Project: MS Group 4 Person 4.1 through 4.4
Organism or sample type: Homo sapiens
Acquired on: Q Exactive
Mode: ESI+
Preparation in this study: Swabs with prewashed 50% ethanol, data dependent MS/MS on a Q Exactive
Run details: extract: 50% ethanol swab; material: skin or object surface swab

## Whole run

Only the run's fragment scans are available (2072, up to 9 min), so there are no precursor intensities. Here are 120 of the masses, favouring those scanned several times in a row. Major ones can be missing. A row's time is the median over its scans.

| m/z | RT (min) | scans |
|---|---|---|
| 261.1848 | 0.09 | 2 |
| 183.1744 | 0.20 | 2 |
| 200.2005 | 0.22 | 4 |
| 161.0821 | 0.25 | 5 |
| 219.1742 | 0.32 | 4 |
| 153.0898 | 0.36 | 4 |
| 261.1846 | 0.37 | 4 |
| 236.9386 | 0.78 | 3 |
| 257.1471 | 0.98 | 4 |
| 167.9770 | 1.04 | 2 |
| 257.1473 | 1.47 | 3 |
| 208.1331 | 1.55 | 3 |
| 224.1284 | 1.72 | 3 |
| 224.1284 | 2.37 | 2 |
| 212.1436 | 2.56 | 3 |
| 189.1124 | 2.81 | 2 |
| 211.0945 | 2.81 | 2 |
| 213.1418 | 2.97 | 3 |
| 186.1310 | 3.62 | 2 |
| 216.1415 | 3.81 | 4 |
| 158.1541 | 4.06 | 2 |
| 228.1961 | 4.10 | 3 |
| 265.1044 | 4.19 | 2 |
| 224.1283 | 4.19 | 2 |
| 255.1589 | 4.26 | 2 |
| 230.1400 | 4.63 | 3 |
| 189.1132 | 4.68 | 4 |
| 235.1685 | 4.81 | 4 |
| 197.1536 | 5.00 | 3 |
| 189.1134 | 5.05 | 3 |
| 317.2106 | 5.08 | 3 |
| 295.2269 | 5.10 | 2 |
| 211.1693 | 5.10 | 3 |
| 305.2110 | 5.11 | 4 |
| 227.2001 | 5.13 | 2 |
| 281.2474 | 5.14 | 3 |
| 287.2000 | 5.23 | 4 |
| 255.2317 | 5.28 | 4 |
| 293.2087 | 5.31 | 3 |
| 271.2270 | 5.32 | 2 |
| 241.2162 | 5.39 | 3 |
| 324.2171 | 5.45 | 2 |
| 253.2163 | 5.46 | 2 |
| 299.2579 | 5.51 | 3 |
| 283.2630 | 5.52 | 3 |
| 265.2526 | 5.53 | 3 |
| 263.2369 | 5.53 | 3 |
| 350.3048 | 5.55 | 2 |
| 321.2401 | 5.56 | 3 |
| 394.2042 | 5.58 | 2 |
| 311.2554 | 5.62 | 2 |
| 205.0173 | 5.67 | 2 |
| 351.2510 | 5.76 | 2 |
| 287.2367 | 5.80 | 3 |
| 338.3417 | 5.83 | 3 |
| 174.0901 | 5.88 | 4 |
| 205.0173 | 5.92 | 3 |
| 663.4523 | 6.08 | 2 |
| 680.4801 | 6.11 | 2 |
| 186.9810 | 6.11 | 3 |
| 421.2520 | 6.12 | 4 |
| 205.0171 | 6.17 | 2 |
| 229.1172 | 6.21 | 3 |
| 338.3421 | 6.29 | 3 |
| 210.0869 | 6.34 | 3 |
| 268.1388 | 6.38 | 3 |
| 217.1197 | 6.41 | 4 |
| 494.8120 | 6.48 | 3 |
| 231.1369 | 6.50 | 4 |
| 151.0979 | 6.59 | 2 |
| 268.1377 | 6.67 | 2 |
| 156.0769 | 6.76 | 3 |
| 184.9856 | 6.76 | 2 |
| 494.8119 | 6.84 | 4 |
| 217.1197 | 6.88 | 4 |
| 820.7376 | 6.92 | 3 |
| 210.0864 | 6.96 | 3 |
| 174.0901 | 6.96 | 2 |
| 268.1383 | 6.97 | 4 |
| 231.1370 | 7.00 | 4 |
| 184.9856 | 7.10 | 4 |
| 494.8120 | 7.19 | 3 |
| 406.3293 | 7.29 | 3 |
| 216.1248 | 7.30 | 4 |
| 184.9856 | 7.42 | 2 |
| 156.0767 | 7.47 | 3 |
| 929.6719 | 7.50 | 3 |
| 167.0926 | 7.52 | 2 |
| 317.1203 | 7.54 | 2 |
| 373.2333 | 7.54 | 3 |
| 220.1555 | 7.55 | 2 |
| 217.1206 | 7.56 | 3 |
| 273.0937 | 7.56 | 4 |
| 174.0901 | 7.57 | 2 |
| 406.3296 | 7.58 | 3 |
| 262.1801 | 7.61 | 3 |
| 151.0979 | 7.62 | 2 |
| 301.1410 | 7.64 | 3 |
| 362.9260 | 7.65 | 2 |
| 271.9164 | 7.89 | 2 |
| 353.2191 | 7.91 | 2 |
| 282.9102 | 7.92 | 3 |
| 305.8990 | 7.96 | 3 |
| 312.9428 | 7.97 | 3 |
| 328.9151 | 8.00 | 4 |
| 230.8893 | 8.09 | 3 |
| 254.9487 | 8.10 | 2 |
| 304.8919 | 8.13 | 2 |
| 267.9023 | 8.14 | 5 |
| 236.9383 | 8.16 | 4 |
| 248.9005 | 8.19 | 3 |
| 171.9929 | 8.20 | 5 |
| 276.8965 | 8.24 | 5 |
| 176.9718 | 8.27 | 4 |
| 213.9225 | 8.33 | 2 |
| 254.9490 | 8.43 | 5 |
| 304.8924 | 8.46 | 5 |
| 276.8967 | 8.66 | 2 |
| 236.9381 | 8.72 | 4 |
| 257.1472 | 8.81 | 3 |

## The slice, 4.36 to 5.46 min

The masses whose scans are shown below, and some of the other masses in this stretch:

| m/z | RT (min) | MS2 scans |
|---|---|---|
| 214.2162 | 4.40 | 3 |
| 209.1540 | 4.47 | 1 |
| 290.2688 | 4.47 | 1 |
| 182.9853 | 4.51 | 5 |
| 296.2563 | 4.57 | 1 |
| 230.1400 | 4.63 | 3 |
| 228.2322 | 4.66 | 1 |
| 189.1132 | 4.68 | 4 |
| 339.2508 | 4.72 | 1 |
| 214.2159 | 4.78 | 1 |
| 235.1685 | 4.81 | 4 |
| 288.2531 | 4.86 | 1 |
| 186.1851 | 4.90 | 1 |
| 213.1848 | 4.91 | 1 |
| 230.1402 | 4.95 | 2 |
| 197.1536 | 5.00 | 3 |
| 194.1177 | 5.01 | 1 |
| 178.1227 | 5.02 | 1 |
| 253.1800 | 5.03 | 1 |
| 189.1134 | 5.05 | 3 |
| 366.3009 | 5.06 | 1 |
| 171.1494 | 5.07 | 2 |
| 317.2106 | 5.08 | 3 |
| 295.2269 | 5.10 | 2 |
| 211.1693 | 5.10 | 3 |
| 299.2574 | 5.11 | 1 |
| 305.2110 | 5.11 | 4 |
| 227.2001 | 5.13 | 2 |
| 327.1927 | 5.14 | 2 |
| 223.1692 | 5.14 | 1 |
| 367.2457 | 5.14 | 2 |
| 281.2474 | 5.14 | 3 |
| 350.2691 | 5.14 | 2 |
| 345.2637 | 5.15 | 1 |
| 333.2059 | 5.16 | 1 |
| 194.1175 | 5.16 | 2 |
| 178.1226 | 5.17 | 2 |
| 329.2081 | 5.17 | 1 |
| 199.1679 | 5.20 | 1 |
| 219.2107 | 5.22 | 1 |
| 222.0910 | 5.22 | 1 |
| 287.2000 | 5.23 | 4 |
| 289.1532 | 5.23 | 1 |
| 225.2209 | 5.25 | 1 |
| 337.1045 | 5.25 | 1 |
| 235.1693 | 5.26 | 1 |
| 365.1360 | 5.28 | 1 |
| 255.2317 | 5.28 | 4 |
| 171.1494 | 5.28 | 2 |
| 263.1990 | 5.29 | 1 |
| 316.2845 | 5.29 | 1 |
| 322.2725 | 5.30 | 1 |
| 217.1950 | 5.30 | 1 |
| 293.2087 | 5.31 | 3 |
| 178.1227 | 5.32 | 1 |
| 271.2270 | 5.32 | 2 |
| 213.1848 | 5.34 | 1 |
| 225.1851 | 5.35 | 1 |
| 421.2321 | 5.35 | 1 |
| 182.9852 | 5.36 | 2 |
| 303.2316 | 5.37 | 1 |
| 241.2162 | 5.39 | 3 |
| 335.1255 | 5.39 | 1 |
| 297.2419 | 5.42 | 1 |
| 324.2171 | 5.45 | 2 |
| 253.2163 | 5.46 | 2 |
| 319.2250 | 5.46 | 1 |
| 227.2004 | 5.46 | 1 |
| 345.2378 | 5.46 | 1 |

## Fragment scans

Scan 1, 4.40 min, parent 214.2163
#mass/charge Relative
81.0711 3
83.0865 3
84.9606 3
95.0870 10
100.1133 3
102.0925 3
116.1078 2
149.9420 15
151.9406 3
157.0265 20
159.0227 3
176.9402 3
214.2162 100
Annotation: Tentative composition C13H28NO+. This spectrum alone may not be enough to confirm it.

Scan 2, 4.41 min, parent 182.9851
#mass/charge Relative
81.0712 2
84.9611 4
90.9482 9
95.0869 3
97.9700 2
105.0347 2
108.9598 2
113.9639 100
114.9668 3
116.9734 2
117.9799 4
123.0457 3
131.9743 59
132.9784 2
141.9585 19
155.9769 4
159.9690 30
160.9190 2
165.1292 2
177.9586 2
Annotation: Likely inorganic or metal-containing ion.

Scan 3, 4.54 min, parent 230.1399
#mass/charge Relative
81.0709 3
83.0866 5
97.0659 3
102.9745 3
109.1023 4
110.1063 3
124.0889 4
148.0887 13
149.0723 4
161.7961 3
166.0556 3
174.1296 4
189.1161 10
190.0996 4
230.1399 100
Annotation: Ion formula C12H16N5+; adduct and structure open. This scan alone may not settle the call.

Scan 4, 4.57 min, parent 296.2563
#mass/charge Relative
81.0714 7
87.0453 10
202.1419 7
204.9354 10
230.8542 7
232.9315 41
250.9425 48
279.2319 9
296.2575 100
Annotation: Tentative composition C16H35NNaO2+. This ion alone may not settle the call.

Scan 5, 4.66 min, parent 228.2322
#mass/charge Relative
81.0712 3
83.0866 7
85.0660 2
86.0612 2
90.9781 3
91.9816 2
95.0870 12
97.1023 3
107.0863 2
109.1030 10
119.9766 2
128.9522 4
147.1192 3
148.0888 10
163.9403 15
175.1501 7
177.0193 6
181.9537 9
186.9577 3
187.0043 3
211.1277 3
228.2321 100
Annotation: Ion formula C14H30NO+; adduct and structure open. This scan alone may not settle the call.

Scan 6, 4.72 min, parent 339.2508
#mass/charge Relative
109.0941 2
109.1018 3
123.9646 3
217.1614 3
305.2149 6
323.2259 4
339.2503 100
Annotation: Tentative composition C18H36NaO4+. This scan alone may not settle the call.

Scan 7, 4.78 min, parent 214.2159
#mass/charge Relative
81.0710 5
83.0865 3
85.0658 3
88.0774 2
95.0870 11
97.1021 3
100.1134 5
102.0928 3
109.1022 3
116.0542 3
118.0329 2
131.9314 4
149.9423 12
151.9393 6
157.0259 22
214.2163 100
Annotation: Small ions: 97.1021 C7H13+, 85.0658 C5H9O+, 83.0865 C6H11+. No confident formula. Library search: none.

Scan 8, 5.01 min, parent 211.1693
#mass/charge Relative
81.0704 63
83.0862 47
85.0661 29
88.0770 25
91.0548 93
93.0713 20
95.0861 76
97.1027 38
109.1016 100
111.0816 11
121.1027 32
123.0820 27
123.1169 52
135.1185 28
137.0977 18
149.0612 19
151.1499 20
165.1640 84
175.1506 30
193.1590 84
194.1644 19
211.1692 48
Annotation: Ion formula C13H23O2+; adduct and structure open.
Annotated peaks: 81.0704: C6H9+ loss of C7H14O2; 83.0862: C6H11+ loss of C7H12O2; 85.0661: C5H9O+ loss of C8H14O; 91.0548: C7H7+; 95.0861: C7H11+ loss of C6H12O2; 109.1016: C8H13+ loss of C5H10O2; 111.0816: C7H11O+ loss of C6H12O; 123.1169: C9H15+ loss of C4H8O2; 165.1640: C12H21+ loss of CH2O2; 193.1590: C13H21O+ loss of H2O; 211.1692: precursor

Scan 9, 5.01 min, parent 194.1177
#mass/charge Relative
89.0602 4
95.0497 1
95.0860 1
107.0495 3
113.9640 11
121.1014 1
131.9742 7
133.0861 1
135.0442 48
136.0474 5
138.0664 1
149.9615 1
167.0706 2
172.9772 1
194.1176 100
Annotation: Ion formula C11H16NO2+; adduct and structure open.
Annotated peaks: 107.0495: C7H7O+ loss of C4H9NO; 135.0442: C8H7O2+ loss of C3H9N; 194.1176: precursor

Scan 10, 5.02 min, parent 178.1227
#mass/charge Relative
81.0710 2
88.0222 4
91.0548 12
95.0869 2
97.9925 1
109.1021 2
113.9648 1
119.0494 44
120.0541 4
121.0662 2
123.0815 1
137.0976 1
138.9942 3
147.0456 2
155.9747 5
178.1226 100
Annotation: Ion formula C11H16NO+; adduct and structure open.
Annotated peaks: 91.0548: C7H7+ loss of C4H9NO; 119.0494: C8H7O+ loss of C3H9N; 178.1226: precursor

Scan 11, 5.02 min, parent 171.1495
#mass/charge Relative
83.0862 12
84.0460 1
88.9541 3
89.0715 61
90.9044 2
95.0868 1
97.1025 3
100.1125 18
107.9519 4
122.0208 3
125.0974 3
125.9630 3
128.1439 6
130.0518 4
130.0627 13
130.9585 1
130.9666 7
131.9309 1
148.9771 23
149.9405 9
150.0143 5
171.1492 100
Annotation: Likely formula C9H18N2O ([M+H]+, ion C9H19N2O+).
Annotated peaks: 83.0862: C6H11+ loss of C3H8N2O; 89.0715: C3H9N2O+ loss of C6H10; 97.1025: C7H13+ loss of C2H6N2O; 100.1125: C6H14N+ loss of C3H5NO; 125.0974: C8H13O+ loss of CH6N2; 128.1439: C8H18N+ loss of HNCO; 171.1492: precursor
Ranked candidates for C9H18N2O [M+H]+: 1-Cyclohexyl-3-ethylurea, CCNC(=O)NC1CCCCC1 0.13; not listed 0.87

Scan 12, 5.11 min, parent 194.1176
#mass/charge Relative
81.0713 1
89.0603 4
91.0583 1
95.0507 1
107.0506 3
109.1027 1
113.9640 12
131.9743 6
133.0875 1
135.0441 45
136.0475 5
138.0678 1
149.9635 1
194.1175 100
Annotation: Ion formula C11H16NO2+; adduct and structure open.
Annotated peaks: 135.0441: C8H7O2+ loss of C3H9N; 194.1175: precursor

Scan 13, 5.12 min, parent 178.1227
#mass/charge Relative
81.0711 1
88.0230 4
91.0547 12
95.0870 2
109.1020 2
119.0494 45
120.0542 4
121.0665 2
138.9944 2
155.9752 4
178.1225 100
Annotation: Ion formula C11H16NO+; adduct and structure open.
Annotated peaks: 91.0547: C7H7+ loss of C4H9NO; 119.0494: C8H7O+ loss of C3H9N; 178.1225: precursor

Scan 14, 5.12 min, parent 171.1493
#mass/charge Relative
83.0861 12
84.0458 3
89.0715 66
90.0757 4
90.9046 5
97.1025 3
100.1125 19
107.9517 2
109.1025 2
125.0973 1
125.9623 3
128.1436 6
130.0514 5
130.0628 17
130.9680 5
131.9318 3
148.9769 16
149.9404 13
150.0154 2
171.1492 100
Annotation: Likely formula C9H18N2O ([M+H]+, ion C9H19N2O+).
Annotated peaks: 83.0861: C6H11+ loss of C3H8N2O; 89.0715: C3H9N2O+ loss of C6H10; 97.1025: C7H13+ loss of C2H6N2O; 100.1125: C6H14N+ loss of C3H5NO; 128.1436: C8H18N+ loss of HNCO; 171.1492: precursor
Ranked candidates for C9H18N2O [M+H]+: 1-Cyclohexyl-3-ethylurea, CCNC(=O)NC1CCCCC1 0.13; not listed 0.87

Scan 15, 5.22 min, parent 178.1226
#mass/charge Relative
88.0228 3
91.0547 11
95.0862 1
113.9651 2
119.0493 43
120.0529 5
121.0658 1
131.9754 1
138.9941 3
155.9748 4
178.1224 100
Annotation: Ion formula C11H16NO+; adduct and structure open.
Annotated peaks: 91.0547: C7H7+ loss of C4H9NO; 119.0493: C8H7O+ loss of C3H9N; 178.1224: precursor

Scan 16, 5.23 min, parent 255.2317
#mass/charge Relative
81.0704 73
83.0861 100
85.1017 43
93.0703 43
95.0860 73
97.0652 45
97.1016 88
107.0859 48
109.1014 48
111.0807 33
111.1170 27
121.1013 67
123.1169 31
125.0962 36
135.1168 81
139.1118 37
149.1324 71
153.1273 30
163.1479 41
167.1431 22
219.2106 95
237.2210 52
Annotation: Ion formula C16H31O2+; adduct and structure open. Likely class: Fatty Acyls.
Annotated peaks: 81.0704: C6H9+ loss of C10H22O2; 83.0861: C6H11+ loss of C10H20O2; 85.1017: C6H13+ loss of C10H18O2; 93.0703: C7H9+; 95.0860: C7H11+ loss of C9H20O2; 97.0652: C6H9O+ loss of C10H22O; 97.1016: C7H13+ loss of C9H18O2; 107.0859: C8H11+; 109.1014: C8H13+ loss of C8H18O2; 111.0807: C7H11O+ loss of C9H20O; 111.1170: C8H15+ loss of C8H16O2; 121.1013: C9H13+; 123.1169: C9H15+ loss of C7H16O2; 125.0962: C8H13O+ loss of C8H18O; 135.1168: C10H15+; 139.1118: C9H15O+ loss of C7H16O; 153.1273: C10H17O+ loss of C6H14O; 167.1431: C11H19O+ loss of C5H12O; 219.2106: C16H27+ loss of 2 H2O; 237.2210: C16H29O+ loss of H2O

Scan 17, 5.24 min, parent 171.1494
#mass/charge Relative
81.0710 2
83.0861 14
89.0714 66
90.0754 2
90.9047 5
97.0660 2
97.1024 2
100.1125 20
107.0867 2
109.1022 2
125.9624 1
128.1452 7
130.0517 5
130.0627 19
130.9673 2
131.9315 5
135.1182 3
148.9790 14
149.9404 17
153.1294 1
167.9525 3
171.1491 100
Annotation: Likely formula C9H18N2O ([M+H]+, ion C9H19N2O+).
Annotated peaks: 83.0861: C6H11+ loss of C3H8N2O; 89.0714: C3H9N2O+ loss of C6H10; 100.1125: C6H14N+ loss of C3H5NO; 171.1491: precursor
Ranked candidates for C9H18N2O [M+H]+: 1-Cyclohexyl-3-ethylurea, CCNC(=O)NC1CCCCC1 0.13; not listed 0.87

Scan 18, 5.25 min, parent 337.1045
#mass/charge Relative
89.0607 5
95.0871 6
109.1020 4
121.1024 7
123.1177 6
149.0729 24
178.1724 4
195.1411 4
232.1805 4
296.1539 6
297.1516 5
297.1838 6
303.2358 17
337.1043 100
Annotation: Tentative composition C18H18NaO5+. This scan alone may not settle the call.

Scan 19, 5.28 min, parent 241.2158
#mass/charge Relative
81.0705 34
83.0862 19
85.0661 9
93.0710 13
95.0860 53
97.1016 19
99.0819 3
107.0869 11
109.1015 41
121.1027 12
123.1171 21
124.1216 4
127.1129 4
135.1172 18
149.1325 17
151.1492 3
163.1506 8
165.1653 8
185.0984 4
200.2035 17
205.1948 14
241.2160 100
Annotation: Likely formula C15H28O2 ([M+H]+, ion C15H29O2+).
Annotated peaks: 81.0705: C6H9+ loss of C9H20O2; 83.0862: C6H11+ loss of C9H18O2; 93.0710: C7H9+; 95.0860: C7H11+ loss of C8H18O2; 97.1016: C7H13+ loss of C8H16O2; 109.1015: C8H13+ loss of C7H16O2; 123.1171: C9H15+ loss of C6H14O2; 127.1129: C8H15O+ loss of C7H14O; 151.1492: C11H19+ loss of C4H10O2; 205.1948: C15H25+ loss of 2 H2O; 241.2160: precursor

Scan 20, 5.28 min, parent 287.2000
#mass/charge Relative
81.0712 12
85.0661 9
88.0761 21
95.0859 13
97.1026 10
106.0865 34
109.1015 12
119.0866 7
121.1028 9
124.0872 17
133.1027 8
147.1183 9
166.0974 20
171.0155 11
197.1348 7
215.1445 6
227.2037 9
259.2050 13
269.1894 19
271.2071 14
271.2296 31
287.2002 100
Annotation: Ion formula C19H27O2+; adduct and structure open. This ion alone may not settle the call.

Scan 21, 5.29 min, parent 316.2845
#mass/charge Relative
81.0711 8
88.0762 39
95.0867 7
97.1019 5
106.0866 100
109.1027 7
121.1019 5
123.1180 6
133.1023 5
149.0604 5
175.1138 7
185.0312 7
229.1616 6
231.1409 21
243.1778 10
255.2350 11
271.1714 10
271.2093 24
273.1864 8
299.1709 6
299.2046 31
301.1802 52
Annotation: Likely formula C18H37NO3 ([M+H]+, ion C18H38NO3+).

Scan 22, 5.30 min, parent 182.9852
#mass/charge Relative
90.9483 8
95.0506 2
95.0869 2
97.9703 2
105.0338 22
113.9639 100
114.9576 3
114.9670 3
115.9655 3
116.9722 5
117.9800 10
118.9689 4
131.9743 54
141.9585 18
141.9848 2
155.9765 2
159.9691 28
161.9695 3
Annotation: Likely inorganic or metal-containing ion.

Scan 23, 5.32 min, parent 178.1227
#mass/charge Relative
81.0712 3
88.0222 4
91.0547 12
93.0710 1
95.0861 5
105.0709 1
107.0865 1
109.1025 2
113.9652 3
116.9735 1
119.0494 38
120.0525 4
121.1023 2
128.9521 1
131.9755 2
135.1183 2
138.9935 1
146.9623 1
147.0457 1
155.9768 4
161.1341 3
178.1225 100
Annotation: Ion formula C11H16NO+; adduct and structure open.
Annotated peaks: 91.0547: C7H7+ loss of C4H9NO; 95.0861: C7H11+ loss of C4H5NO; 109.1025: C8H13+ loss of C3H3NO; 119.0494: C8H7O+ loss of C3H9N; 121.1023: C9H13+ loss of C2H3NO; 135.1183: C10H15+ loss of HNCO; 178.1225: precursor

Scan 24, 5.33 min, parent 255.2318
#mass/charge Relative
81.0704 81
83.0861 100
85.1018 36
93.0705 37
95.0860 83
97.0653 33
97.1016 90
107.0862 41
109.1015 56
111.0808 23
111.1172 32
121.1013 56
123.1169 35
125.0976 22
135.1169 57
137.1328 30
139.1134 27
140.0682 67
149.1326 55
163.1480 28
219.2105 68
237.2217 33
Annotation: Ion formula C16H31O2+; adduct and structure open. Likely class: Fatty Acyls.
Annotated peaks: 81.0704: C6H9+ loss of C10H22O2; 83.0861: C6H11+ loss of C10H20O2; 85.1018: C6H13+ loss of C10H18O2; 93.0705: C7H9+; 95.0860: C7H11+ loss of C9H20O2; 97.0653: C6H9O+ loss of C10H22O; 97.1016: C7H13+ loss of C9H18O2; 107.0862: C8H11+; 109.1015: C8H13+ loss of C8H18O2; 111.0808: C7H11O+ loss of C9H20O; 111.1172: C8H15+ loss of C8H16O2; 121.1013: C9H13+; 123.1169: C9H15+ loss of C7H16O2; 135.1169: C10H15+; 137.1328: C10H17+ loss of C6H14O2; 219.2105: C16H27+ loss of 2 H2O; 237.2217: C16H29O+ loss of H2O

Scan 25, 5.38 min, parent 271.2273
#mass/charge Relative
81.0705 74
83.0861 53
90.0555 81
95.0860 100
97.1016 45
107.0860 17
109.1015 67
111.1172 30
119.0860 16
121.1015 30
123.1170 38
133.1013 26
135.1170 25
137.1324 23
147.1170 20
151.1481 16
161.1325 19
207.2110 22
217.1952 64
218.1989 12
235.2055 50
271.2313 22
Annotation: Likely formula C16H30O3 ([M+H]+, ion C16H31O3+).
Annotated peaks: 81.0705: C6H9+ loss of C10H22O3; 83.0861: C6H11+ loss of C10H20O3; 95.0860: C7H11+ loss of C9H20O3; 97.1016: C7H13+ loss of C9H18O3; 107.0860: C8H11+; 109.1015: C8H13+ loss of C8H18O3; 111.1172: C8H15+ loss of C8H16O3; 119.0860: C9H11+; 121.1015: C9H13+; 123.1170: C9H15+ loss of C7H16O3; 133.1013: C10H13+; 135.1170: C10H15+; 137.1324: C10H17+ loss of C6H14O3; 147.1170: C11H15+; 151.1481: C11H19+ loss of C5H12O3; 207.2110: C15H27+ loss of CH2O2 + H2O; 217.1952: C16H25+ loss of 3 H2O; 235.2055: C16H27O+ loss of 2 H2O

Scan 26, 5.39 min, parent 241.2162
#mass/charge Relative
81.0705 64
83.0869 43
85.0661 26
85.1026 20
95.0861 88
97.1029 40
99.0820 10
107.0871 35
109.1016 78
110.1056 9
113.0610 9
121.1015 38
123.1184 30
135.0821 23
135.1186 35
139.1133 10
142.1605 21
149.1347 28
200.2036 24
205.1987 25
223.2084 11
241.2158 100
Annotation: Ion formula C15H29O2+; adduct and structure open. This scan alone may not settle the call.

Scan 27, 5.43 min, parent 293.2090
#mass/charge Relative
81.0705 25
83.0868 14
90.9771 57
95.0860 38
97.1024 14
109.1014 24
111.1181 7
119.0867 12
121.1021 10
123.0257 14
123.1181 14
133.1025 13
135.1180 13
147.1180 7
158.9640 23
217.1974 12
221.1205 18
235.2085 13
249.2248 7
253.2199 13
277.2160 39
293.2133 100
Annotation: Comes out with scan 25, and the two masses fit one molecule, C16H30O3, as [M+H]+ there and [M+Na]+ here. Going by this scan only: Small ions: 109.1014 C8H13+, 95.0860 C7H11+, 81.0705 C6H9+. No confident formula. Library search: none.

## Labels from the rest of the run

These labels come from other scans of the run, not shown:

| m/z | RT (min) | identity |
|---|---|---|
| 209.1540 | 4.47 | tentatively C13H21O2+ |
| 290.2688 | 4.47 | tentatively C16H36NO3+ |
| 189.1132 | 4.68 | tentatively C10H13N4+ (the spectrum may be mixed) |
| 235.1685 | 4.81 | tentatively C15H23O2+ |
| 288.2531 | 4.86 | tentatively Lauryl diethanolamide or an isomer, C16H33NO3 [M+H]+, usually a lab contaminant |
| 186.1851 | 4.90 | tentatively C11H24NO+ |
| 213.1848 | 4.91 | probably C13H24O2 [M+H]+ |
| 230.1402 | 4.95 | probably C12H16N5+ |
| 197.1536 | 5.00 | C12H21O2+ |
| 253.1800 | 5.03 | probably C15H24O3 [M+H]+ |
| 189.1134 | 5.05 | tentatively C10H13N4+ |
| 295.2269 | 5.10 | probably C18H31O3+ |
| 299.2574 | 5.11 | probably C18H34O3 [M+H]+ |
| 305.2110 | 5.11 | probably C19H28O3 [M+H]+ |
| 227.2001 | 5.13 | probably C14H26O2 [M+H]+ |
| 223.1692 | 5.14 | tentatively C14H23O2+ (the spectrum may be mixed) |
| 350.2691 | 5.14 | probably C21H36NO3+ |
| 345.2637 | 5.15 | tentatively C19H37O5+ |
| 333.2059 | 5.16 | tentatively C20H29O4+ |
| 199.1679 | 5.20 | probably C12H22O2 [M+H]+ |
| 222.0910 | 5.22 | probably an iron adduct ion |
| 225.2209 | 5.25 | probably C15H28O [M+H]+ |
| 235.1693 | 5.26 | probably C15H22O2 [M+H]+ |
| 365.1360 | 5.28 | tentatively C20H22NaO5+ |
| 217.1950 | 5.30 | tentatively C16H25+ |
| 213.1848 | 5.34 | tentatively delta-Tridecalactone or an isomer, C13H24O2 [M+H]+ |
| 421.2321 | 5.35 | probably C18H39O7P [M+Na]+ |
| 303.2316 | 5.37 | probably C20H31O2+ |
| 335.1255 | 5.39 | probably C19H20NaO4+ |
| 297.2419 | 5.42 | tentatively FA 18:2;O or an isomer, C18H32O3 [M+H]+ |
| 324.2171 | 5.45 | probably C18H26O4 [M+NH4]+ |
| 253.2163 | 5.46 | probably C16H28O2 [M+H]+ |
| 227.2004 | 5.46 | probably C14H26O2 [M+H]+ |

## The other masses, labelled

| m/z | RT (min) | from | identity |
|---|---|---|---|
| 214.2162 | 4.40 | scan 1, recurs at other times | tentatively C13H28NO+ (perhaps background, or a peak's tail) |
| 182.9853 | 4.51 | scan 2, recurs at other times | probably an inorganic or metal-containing ion (perhaps background, or a peak's tail) |
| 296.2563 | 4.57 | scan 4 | tentatively C16H35NNaO2+ |
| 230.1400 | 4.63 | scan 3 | probably C12H16N5+ |
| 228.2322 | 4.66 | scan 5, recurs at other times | probably C14H30NO+ (perhaps background, or a peak's tail) |
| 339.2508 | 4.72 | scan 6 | tentatively C18H36NaO4+ |
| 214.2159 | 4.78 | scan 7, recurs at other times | unlabelled (perhaps background, or a peak's tail) |
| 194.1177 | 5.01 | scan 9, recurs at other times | C11H16NO2+ (perhaps background, or a peak's tail) |
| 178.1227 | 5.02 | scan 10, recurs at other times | C11H16NO+ (perhaps background, or a peak's tail) |
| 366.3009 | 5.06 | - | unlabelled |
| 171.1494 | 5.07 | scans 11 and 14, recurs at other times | probably C9H18N2O [M+H]+ (perhaps background, or a peak's tail) |
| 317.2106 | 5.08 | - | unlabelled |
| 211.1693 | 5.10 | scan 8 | C13H23O2+ |
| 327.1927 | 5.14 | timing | probably [M+Na]+ of the molecule that gives 305.2110 (C19H28O3) |
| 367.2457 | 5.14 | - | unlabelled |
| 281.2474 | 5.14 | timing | probably [M+H-H2O]+ of the molecule that gives 299.2574 (C18H34O3) |
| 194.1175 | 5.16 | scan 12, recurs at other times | C11H16NO2+ (perhaps background, or a peak's tail) |
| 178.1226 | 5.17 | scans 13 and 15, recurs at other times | C11H16NO+ (perhaps background, or a peak's tail) |
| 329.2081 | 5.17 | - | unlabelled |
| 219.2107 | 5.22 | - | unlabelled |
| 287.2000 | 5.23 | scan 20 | probably C19H27O2+ |
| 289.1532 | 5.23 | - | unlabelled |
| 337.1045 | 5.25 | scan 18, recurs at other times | tentatively C18H18NaO5+ (perhaps background, or a peak's tail) |
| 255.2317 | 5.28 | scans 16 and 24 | C16H31O2+ |
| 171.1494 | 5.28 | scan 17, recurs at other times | probably C9H18N2O [M+H]+ (perhaps background, or a peak's tail) |
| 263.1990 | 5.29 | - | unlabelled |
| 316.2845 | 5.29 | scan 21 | probably C18H37NO3 [M+H]+ |
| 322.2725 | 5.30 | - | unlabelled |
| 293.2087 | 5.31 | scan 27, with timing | probably [M+Na]+ of the molecule that gives 271.2270 (C16H30O3) |
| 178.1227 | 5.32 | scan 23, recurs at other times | C11H16NO+ (perhaps background, or a peak's tail) |
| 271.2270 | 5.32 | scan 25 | probably C16H30O3 [M+H]+ |
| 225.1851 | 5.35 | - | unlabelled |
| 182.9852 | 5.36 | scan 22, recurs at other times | probably an inorganic or metal-containing ion (perhaps background, or a peak's tail) |
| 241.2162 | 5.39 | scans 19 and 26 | probably C15H28O2 [M+H]+ |
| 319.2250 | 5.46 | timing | probably [M+Na]+ of the molecule that gives 297.2419 (tentatively FA 18:2;O or an isomer) |
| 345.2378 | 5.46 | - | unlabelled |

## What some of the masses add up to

- At 5.11 min, 2 masses probably come from one molecule, C18H34O3: 299.2574 [M+H]+ and 281.2474 [M+H-H2O]+.
- At 5.11 min, 2 masses probably come from one molecule, C19H28O3: 305.2110 [M+H]+ and 327.1927 [M+Na]+.
- At 5.32 min, 2 masses probably come from one molecule, C16H30O3: 271.2270 [M+H]+ and 293.2087 [M+Na]+.
- At 5.42 min, 2 masses probably come from one molecule, tentatively FA 18:2;O or an isomer (C18H32O3): 297.2419 [M+H]+ and 319.2250 [M+Na]+.